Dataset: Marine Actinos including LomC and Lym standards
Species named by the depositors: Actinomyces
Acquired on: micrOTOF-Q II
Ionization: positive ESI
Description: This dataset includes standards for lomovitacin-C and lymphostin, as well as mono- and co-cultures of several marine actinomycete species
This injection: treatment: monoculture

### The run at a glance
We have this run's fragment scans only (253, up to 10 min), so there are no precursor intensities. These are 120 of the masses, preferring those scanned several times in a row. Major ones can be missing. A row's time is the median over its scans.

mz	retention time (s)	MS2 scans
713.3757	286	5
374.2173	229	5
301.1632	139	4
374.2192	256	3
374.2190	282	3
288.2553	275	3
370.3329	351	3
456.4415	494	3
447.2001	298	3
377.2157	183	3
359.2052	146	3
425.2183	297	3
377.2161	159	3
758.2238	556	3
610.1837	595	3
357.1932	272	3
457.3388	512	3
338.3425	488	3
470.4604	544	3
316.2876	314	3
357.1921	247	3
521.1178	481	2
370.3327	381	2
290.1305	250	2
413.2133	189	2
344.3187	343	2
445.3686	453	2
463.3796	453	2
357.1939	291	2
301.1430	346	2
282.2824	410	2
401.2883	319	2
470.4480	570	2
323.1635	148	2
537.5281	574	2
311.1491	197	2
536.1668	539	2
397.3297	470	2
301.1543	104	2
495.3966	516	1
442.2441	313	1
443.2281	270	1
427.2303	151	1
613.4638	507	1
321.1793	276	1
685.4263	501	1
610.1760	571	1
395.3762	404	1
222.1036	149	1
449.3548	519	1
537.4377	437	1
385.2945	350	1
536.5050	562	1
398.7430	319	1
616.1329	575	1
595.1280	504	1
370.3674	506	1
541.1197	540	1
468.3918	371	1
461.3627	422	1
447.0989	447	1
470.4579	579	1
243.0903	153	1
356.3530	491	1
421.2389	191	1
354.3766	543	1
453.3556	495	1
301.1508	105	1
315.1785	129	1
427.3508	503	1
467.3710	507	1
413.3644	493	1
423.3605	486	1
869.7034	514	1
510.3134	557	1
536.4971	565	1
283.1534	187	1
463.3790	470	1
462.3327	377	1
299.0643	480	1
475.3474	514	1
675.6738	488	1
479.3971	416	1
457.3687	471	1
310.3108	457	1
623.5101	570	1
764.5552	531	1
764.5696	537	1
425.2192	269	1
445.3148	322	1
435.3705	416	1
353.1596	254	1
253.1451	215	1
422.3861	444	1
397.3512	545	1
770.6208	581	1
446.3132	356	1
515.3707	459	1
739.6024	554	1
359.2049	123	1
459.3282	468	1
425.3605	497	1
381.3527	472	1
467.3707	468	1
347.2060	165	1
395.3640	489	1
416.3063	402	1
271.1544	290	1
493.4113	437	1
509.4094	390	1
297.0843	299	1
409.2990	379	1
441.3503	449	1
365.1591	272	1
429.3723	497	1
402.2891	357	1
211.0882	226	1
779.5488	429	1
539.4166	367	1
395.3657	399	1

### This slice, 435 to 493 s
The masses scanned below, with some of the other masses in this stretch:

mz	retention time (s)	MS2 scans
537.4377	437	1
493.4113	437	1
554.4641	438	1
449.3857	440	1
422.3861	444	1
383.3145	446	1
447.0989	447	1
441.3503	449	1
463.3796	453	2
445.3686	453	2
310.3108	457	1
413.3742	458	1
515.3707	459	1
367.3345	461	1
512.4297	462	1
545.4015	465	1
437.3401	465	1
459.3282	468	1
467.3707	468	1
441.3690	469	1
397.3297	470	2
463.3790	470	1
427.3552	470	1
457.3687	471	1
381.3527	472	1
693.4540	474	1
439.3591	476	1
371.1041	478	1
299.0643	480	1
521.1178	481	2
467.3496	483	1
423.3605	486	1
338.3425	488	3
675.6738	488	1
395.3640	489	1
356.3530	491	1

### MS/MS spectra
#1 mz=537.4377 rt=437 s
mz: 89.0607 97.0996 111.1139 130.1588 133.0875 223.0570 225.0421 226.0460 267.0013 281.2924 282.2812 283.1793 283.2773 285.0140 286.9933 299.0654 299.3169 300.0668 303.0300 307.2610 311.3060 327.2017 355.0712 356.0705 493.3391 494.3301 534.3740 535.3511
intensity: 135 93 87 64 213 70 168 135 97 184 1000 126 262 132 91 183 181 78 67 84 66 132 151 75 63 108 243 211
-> Small ions: 130.1588 C8H20N+, 97.0996 C7H13+, 89.0607 C4H9O2+. No confident formula. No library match.

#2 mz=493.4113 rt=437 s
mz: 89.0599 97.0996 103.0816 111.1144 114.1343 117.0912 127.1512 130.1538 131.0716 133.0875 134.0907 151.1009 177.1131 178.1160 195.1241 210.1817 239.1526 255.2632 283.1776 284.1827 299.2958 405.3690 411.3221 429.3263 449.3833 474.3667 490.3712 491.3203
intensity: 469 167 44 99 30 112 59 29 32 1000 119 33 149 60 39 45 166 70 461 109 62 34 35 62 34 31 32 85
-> Likely formula C27H56O7 ([M+H]+, ion C27H57O7+). Class: Organooxygen compounds.
Annotated peaks:
- 97.0996 = C7H13+
- 117.0912 = C6H13O2+
- 283.1776 = C12H27O7+
- 299.2958 = C19H39O2+
Possible structures for C27H56O7 [M+H]+ (probability):
- CCCCCCCCCCCCCCCOCCOCCOCCOCCOCCOCCO: 45%
- CC(C)CCCC(C)CCCC(C)CCOCCOCCOCCOCCOCCOCCO: 4%
- other: 51%

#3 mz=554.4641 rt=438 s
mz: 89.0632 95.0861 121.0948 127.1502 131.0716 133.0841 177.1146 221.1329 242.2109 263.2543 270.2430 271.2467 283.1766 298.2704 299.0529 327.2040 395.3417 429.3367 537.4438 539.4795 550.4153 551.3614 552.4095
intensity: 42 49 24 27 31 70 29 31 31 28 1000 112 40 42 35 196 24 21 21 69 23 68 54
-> Likely siloxane background ion. This scan alone may not settle the call.

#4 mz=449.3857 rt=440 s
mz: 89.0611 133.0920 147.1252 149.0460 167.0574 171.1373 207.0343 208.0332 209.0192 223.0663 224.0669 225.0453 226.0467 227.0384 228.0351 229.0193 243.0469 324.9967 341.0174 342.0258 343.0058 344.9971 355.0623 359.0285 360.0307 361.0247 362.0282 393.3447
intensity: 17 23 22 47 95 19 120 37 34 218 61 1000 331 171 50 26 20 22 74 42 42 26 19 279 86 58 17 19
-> Likely siloxane background ion.

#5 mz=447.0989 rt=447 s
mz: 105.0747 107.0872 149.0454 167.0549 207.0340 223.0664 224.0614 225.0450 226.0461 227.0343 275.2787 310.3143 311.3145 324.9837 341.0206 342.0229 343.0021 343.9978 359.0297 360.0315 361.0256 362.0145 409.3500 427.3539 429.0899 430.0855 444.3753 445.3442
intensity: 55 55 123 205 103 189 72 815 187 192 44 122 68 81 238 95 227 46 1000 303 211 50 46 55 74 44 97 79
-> Likely siloxane background ion.

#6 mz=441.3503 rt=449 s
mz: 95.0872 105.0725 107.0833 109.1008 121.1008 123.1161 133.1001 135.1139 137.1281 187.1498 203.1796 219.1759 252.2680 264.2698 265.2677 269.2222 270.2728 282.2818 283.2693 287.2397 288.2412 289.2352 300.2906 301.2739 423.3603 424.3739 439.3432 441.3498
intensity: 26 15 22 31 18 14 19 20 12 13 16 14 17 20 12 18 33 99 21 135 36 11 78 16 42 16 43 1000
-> Small ions: 95.0872 C7H11+. Candidate ion formulas, none certain: C28H45N2O2+, score 0.28. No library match.

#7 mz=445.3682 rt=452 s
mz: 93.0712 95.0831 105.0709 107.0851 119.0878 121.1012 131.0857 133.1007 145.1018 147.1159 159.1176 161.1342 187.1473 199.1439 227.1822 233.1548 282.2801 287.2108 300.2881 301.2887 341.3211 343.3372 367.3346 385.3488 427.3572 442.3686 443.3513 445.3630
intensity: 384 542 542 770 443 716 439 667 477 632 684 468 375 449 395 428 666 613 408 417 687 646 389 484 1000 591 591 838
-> Ion formula probably C29H49O3+.
Annotated peaks:
- 93.0712 = C7H9+
- 105.0709 = C8H9+
- 107.0851 = C8H11+
- 121.1012 = C9H13+
- 131.0857 = C10H11+
- 133.1007 = C10H13+
- 145.1018 = C11H13+
- 147.1159 = C11H15+
- 159.1176 = C12H15+
- 161.1342 = C12H17+
- 187.1473 = C14H19+
- 227.1822 = C17H23+
- 233.1548 = C15H21O2+
- 301.2887 = C22H37+
- 341.3211 = C25H41+
- 343.3372 = C25H43+
- 367.3346 = C27H43+ loss of C2H6O3
- 385.3488 = C27H45O+ loss of C2H4O2
- 427.3572 = C29H47O2+ loss of H2O
- 445.3630 = C29H49O3+ (precursor)

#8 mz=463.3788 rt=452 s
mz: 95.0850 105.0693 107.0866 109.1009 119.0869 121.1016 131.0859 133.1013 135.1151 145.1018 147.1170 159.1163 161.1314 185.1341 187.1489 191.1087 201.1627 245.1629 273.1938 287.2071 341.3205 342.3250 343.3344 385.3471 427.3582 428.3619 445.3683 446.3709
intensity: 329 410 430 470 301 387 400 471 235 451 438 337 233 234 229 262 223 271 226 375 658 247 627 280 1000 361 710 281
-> Likely formula C29H50O4 ([M+H]+, ion C29H51O4+).
Annotated peaks:
- 95.0850 = C7H11+
- 105.0693 = C8H9+
- 107.0866 = C8H11+
- 109.1009 = C8H13+
- 119.0869 = C9H11+
- 121.1016 = C9H13+
- 131.0859 = C10H11+
- 133.1013 = C10H13+
- 135.1151 = C10H15+
- 145.1018 = C11H13+
- 147.1170 = C11H15+
- 159.1163 = C12H15+
- 161.1314 = C12H17+
- 185.1341 = C14H17+
- 187.1489 = C14H19+
- 191.1087 = C12H15O2+
- 201.1627 = C15H21+
- 341.3205 = C25H41+
- 343.3344 = C25H43+
- 385.3471 = C27H45O+ loss of C2H6O3
- 427.3582 = C29H47O2+ loss of 2 H2O
- 445.3683 = C29H49O3+ loss of H2O
Possible structures for C29H50O4 [M+H]+ (probability):
- CCC(CCC(C)C1CCC2C3COC(=O)C4CC(O)C(O)CC4(C)C3CCC12C)C(C)C: 10%
- other: 90%

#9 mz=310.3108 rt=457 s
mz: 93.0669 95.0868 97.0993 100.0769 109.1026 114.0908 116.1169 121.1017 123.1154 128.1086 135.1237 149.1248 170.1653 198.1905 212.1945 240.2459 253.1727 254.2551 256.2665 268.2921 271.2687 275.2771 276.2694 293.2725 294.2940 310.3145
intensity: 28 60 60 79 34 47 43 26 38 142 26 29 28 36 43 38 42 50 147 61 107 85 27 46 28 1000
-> Tentatively the lipid FA 20:1 amide (C20H39NO, [M+H]+). This scan alone may not settle the call.
Annotated peaks:
- 95.0868 = C7H11+
- 100.0769 = C5H10NO+
- 109.1026 = C8H13+
- 114.0908 = C6H12NO+
- 121.1017 = C9H13+
- 123.1154 = C9H15+
- 128.1086 = C7H14NO+
- 256.2665 = C16H34NO+ loss of C4H6
- 276.2694 = C19H34N+
- 310.3145 = C20H40NO+ (precursor)

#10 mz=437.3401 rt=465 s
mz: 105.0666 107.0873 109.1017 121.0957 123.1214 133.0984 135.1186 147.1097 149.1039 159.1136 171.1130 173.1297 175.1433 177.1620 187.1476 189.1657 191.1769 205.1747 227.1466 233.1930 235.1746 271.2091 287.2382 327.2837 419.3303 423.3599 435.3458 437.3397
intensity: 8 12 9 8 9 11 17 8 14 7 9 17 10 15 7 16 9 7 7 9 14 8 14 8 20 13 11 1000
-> Ion formula probably C30H45O2+. The call may need more than this one scan.

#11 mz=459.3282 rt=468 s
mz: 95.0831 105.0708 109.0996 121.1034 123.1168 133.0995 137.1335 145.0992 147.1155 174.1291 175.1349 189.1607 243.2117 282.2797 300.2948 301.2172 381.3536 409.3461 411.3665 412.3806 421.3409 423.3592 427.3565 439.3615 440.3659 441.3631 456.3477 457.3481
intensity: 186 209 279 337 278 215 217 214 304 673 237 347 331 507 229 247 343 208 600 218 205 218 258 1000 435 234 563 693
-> Small ions: 137.1335 C10H17+. No confident formula. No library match.

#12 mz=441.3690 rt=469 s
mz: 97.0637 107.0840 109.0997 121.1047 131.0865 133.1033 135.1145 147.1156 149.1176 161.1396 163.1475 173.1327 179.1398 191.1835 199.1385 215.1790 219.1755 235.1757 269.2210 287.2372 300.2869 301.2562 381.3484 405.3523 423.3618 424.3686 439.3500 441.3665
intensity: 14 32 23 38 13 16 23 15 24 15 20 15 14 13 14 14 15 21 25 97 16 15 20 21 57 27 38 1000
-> Ion formula probably C30H47O2+. What was isolated is the M+2 isotope of that ion.

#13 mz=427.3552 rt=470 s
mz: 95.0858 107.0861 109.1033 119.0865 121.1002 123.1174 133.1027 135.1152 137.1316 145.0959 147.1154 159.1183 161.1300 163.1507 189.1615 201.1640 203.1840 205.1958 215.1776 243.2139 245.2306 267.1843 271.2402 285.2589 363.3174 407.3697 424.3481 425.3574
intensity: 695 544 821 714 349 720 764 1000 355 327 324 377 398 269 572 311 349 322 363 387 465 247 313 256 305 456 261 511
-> Small ions: 145.0959 C6H13N2O2+, 123.1174 C9H15+, 107.0861 C8H11+. No confident formula. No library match.

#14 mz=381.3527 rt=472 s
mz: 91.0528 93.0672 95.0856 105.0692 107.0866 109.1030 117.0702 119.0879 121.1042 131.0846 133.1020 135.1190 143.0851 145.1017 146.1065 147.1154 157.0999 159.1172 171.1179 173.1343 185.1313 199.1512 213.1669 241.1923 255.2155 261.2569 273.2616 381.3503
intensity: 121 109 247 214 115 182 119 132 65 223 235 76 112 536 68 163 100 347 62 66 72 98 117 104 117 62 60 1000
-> Ion formula C28H45+; adduct and structure open. Class: Steroids and steroid derivatives.
Annotated peaks:
- 91.0528 = C7H7+
- 95.0856 = C7H11+
- 105.0692 = C8H9+
- 107.0866 = C8H11+
- 109.1030 = C8H13+
- 117.0702 = C9H9+
- 131.0846 = C10H11+
- 133.1020 = C10H13+
- 143.0851 = C11H11+
- 145.1017 = C11H13+
- 147.1154 = C11H15+
- 157.0999 = C12H13+
- 159.1172 = C12H15+
- 171.1179 = C13H15+
- 173.1343 = C13H17+
- 185.1313 = C14H17+
- 261.2569 = C19H33+
- 381.3503 = C28H45+ (precursor)

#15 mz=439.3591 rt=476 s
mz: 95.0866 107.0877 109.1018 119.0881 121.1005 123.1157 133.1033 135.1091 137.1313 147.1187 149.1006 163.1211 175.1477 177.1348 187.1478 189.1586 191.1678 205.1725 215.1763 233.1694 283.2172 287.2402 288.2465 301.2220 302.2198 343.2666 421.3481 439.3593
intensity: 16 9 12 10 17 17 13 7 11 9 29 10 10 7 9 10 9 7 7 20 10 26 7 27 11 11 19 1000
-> Ion formula C30H47O2+; adduct and structure open.

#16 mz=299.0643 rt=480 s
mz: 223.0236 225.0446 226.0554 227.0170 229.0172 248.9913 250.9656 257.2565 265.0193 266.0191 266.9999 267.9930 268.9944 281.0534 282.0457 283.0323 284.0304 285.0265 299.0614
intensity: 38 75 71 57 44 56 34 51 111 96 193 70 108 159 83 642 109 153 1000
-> Likely metal adduct ion. This scan alone may not settle the call.

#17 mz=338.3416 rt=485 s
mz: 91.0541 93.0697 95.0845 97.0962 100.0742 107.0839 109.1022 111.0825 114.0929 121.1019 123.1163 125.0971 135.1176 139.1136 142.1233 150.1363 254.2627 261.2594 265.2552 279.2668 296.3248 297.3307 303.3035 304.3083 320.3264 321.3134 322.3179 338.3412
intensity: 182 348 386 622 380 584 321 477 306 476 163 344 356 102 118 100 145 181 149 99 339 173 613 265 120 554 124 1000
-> Ion formula probably C22H44NO+.
Annotated peaks:
- 91.0541 = C7H7+
- 93.0697 = C7H9+
- 95.0845 = C7H11+
- 100.0742 = C5H10NO+
- 107.0839 = C8H11+
- 109.1022 = C8H13+
- 114.0929 = C6H12NO+
- 121.1019 = C9H13+
- 123.1163 = C9H15+
- 125.0971 = C8H13O+
- 135.1176 = C10H15+
- 139.1136 = C9H15O+
- 142.1233 = C8H16NO+
- 261.2594 = C19H33+
- 265.2552 = C18H33O+ loss of C4H11N
- 279.2668 = C19H35O+ loss of C3H9N
- 303.3035 = C22H39+ loss of H2O + NH3
- 321.3134 = C22H41O+ loss of NH3
- 338.3412 = C22H44NO+ (precursor)

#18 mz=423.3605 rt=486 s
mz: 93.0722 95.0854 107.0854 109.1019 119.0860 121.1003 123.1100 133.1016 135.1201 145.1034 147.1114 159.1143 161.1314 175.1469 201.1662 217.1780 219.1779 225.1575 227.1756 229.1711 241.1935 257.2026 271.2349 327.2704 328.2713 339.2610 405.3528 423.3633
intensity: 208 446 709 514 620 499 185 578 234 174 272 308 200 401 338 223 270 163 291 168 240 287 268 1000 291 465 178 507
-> Level 4: C25H46N2O3 | [M+H]+.
Annotated peaks:
- 95.0854 = C7H11+
- 107.0854 = C8H11+
- 109.1019 = C8H13+
- 119.0860 = C9H11+
- 121.1003 = C9H13+
- 133.1016 = C10H13+
- 147.1114 = C6H15N2O2+
- 159.1143 = C7H15N2O2+
- 161.1314 = C12H17+
- 175.1469 = C13H19+
- 201.1662 = C15H21+
- 217.1780 = C12H25O3+
- 225.1575 = C12H21N2O2+
- 227.1756 = C12H23N2O2+
- 229.1711 = C15H21N2+
- 241.1935 = C13H25N2O2+
- 327.2704 = C23H35O+
- 339.2610 = C19H35N2O3+ loss of C6H12
- 405.3528 = C25H45N2O2+ loss of H2O
- 423.3633 = C25H47N2O3+ (precursor)

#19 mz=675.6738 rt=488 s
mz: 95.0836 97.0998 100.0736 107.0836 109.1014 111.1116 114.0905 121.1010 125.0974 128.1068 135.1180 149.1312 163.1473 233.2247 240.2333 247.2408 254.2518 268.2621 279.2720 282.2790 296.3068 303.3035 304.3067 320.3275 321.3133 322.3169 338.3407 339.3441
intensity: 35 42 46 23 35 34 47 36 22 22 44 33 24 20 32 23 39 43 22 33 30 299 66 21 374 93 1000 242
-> Ion formula C44H87N2O2+; adduct and structure open. Class: Fatty Acyls.
Annotated peaks:
- 97.0998 = C7H13+
- 114.0905 = C6H12NO+
- 135.1180 = C10H15+
- 268.2621 = C17H34NO+
- 321.3133 = C22H41O+
- 338.3407 = C22H44NO+

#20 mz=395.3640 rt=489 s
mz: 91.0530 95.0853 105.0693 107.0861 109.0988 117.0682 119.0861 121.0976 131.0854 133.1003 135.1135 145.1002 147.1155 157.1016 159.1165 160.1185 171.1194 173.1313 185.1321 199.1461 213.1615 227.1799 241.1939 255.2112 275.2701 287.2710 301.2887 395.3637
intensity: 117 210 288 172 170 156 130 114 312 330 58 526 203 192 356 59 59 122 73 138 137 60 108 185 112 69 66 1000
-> Likely formula C29H50O2 ([M+H-2H2O]+, ion C29H47+). Class: Steroids and steroid derivatives.
Annotated peaks:
- 91.0530 = C7H7+
- 95.0853 = C7H11+
- 105.0693 = C8H9+
- 107.0861 = C8H11+
- 117.0682 = C9H9+
- 119.0861 = C9H11+
- 131.0854 = C10H11+
- 133.1003 = C10H13+
- 145.1002 = C11H13+
- 147.1155 = C11H15+
- 157.1016 = C12H13+
- 159.1165 = C12H15+
- 173.1313 = C13H17+
- 185.1321 = C14H17+
- 199.1461 = C15H19+
- 213.1615 = C16H21+
- 227.1799 = C17H23+
- 241.1939 = C18H25+
- 255.2112 = C19H27+
- 287.2710 = C21H35+
- 301.2887 = C22H37+ loss of C7H10
- 395.3637 = C29H47+ (precursor)

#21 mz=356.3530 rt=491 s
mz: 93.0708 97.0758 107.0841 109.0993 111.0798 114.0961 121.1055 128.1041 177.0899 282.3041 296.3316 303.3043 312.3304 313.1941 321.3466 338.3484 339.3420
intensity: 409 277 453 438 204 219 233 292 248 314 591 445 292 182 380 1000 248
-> Ion formula probably C22H46NO2+.

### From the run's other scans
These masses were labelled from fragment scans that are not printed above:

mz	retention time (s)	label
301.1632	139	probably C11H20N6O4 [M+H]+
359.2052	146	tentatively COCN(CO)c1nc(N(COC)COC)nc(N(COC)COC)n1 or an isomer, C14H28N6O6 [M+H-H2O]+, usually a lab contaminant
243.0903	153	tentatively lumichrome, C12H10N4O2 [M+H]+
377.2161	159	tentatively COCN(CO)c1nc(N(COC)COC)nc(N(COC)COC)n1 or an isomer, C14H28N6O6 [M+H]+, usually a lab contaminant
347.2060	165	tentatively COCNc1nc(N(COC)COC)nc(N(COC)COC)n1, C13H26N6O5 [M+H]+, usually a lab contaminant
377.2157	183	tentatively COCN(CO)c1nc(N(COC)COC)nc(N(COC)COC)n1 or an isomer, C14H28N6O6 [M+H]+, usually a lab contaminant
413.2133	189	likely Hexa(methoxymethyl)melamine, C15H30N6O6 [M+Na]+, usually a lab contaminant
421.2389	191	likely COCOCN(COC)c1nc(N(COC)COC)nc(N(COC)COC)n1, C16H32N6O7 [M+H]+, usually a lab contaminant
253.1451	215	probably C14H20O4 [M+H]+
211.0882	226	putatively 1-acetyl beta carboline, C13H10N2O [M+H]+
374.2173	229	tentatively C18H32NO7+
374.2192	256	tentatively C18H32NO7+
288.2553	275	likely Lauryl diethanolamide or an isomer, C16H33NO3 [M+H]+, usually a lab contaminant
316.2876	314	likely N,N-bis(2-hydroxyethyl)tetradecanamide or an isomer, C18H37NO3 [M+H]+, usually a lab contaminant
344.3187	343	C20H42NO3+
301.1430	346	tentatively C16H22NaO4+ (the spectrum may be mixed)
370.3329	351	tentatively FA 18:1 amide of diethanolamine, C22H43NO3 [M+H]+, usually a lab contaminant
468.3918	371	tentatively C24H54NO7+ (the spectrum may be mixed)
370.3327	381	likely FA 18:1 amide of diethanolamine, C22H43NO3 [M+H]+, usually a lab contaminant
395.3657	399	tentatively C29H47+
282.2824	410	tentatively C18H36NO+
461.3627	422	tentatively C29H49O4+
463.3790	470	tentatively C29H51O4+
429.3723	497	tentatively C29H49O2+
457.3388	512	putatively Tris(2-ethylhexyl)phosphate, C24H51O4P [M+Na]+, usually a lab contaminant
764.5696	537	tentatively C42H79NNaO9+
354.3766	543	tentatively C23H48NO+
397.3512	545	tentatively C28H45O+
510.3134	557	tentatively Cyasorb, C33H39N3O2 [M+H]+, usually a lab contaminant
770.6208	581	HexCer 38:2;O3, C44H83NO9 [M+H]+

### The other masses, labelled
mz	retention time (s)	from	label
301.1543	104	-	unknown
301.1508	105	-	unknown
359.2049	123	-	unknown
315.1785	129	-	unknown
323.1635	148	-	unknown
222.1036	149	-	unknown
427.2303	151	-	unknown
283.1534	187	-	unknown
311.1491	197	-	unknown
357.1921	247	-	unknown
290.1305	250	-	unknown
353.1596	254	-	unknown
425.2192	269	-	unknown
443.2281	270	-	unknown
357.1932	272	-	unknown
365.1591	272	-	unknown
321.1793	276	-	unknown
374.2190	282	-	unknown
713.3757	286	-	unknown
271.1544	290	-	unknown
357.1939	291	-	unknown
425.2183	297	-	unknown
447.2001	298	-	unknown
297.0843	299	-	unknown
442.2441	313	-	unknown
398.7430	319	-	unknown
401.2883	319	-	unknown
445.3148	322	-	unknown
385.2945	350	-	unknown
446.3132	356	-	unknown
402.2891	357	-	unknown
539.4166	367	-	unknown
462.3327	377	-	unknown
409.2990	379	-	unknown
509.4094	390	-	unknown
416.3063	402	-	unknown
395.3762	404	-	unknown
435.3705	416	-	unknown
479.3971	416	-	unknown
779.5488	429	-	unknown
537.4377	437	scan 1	unknown
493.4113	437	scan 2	probably C27H56O7 [M+H]+
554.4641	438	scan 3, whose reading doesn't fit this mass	unknown
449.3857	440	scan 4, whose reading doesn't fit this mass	unknown
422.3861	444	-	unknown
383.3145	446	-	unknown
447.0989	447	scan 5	probably a siloxane background ion
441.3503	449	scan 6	unknown
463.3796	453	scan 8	probably C29H50O4 [M+H]+
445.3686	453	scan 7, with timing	probably [M+H-H2O]+ of the molecule that gives 463.3796 (C29H50O4)
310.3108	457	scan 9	tentatively FA 20:1 amide, C20H39NO [M+H]+
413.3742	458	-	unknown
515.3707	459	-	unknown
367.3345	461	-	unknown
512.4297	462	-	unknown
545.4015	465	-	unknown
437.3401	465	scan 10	tentatively C30H45O2+
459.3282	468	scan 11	unknown
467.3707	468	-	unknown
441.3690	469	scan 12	perhaps an isotope peak of C30H47O2+
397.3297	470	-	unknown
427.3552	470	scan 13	unknown
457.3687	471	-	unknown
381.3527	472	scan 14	C28H45+
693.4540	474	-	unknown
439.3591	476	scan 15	probably C30H47O2+
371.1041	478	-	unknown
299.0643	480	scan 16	probably a metal adduct ion
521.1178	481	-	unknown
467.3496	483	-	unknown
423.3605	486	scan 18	probably C25H46N2O3 [M+H]+
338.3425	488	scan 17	tentatively C22H44NO+
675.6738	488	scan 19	C44H87N2O2+
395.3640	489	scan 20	probably C29H50O2 [M+H-2H2O]+
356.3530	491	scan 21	tentatively C22H46NO2+
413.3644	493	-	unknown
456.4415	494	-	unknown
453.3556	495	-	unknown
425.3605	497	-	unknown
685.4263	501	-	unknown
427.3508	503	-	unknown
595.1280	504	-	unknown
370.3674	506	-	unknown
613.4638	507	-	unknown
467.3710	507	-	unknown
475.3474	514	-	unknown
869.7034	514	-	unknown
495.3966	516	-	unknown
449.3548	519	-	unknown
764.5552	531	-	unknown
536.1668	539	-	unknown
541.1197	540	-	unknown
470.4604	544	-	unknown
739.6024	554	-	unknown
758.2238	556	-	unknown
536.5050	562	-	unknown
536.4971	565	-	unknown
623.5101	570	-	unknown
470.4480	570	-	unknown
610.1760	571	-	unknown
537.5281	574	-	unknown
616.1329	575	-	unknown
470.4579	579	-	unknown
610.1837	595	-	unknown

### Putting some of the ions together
- At 453 s, 2 masses probably come from one molecule, C29H50O4: 463.3796 [M+H]+ and 445.3686 [M+H-H2O]+.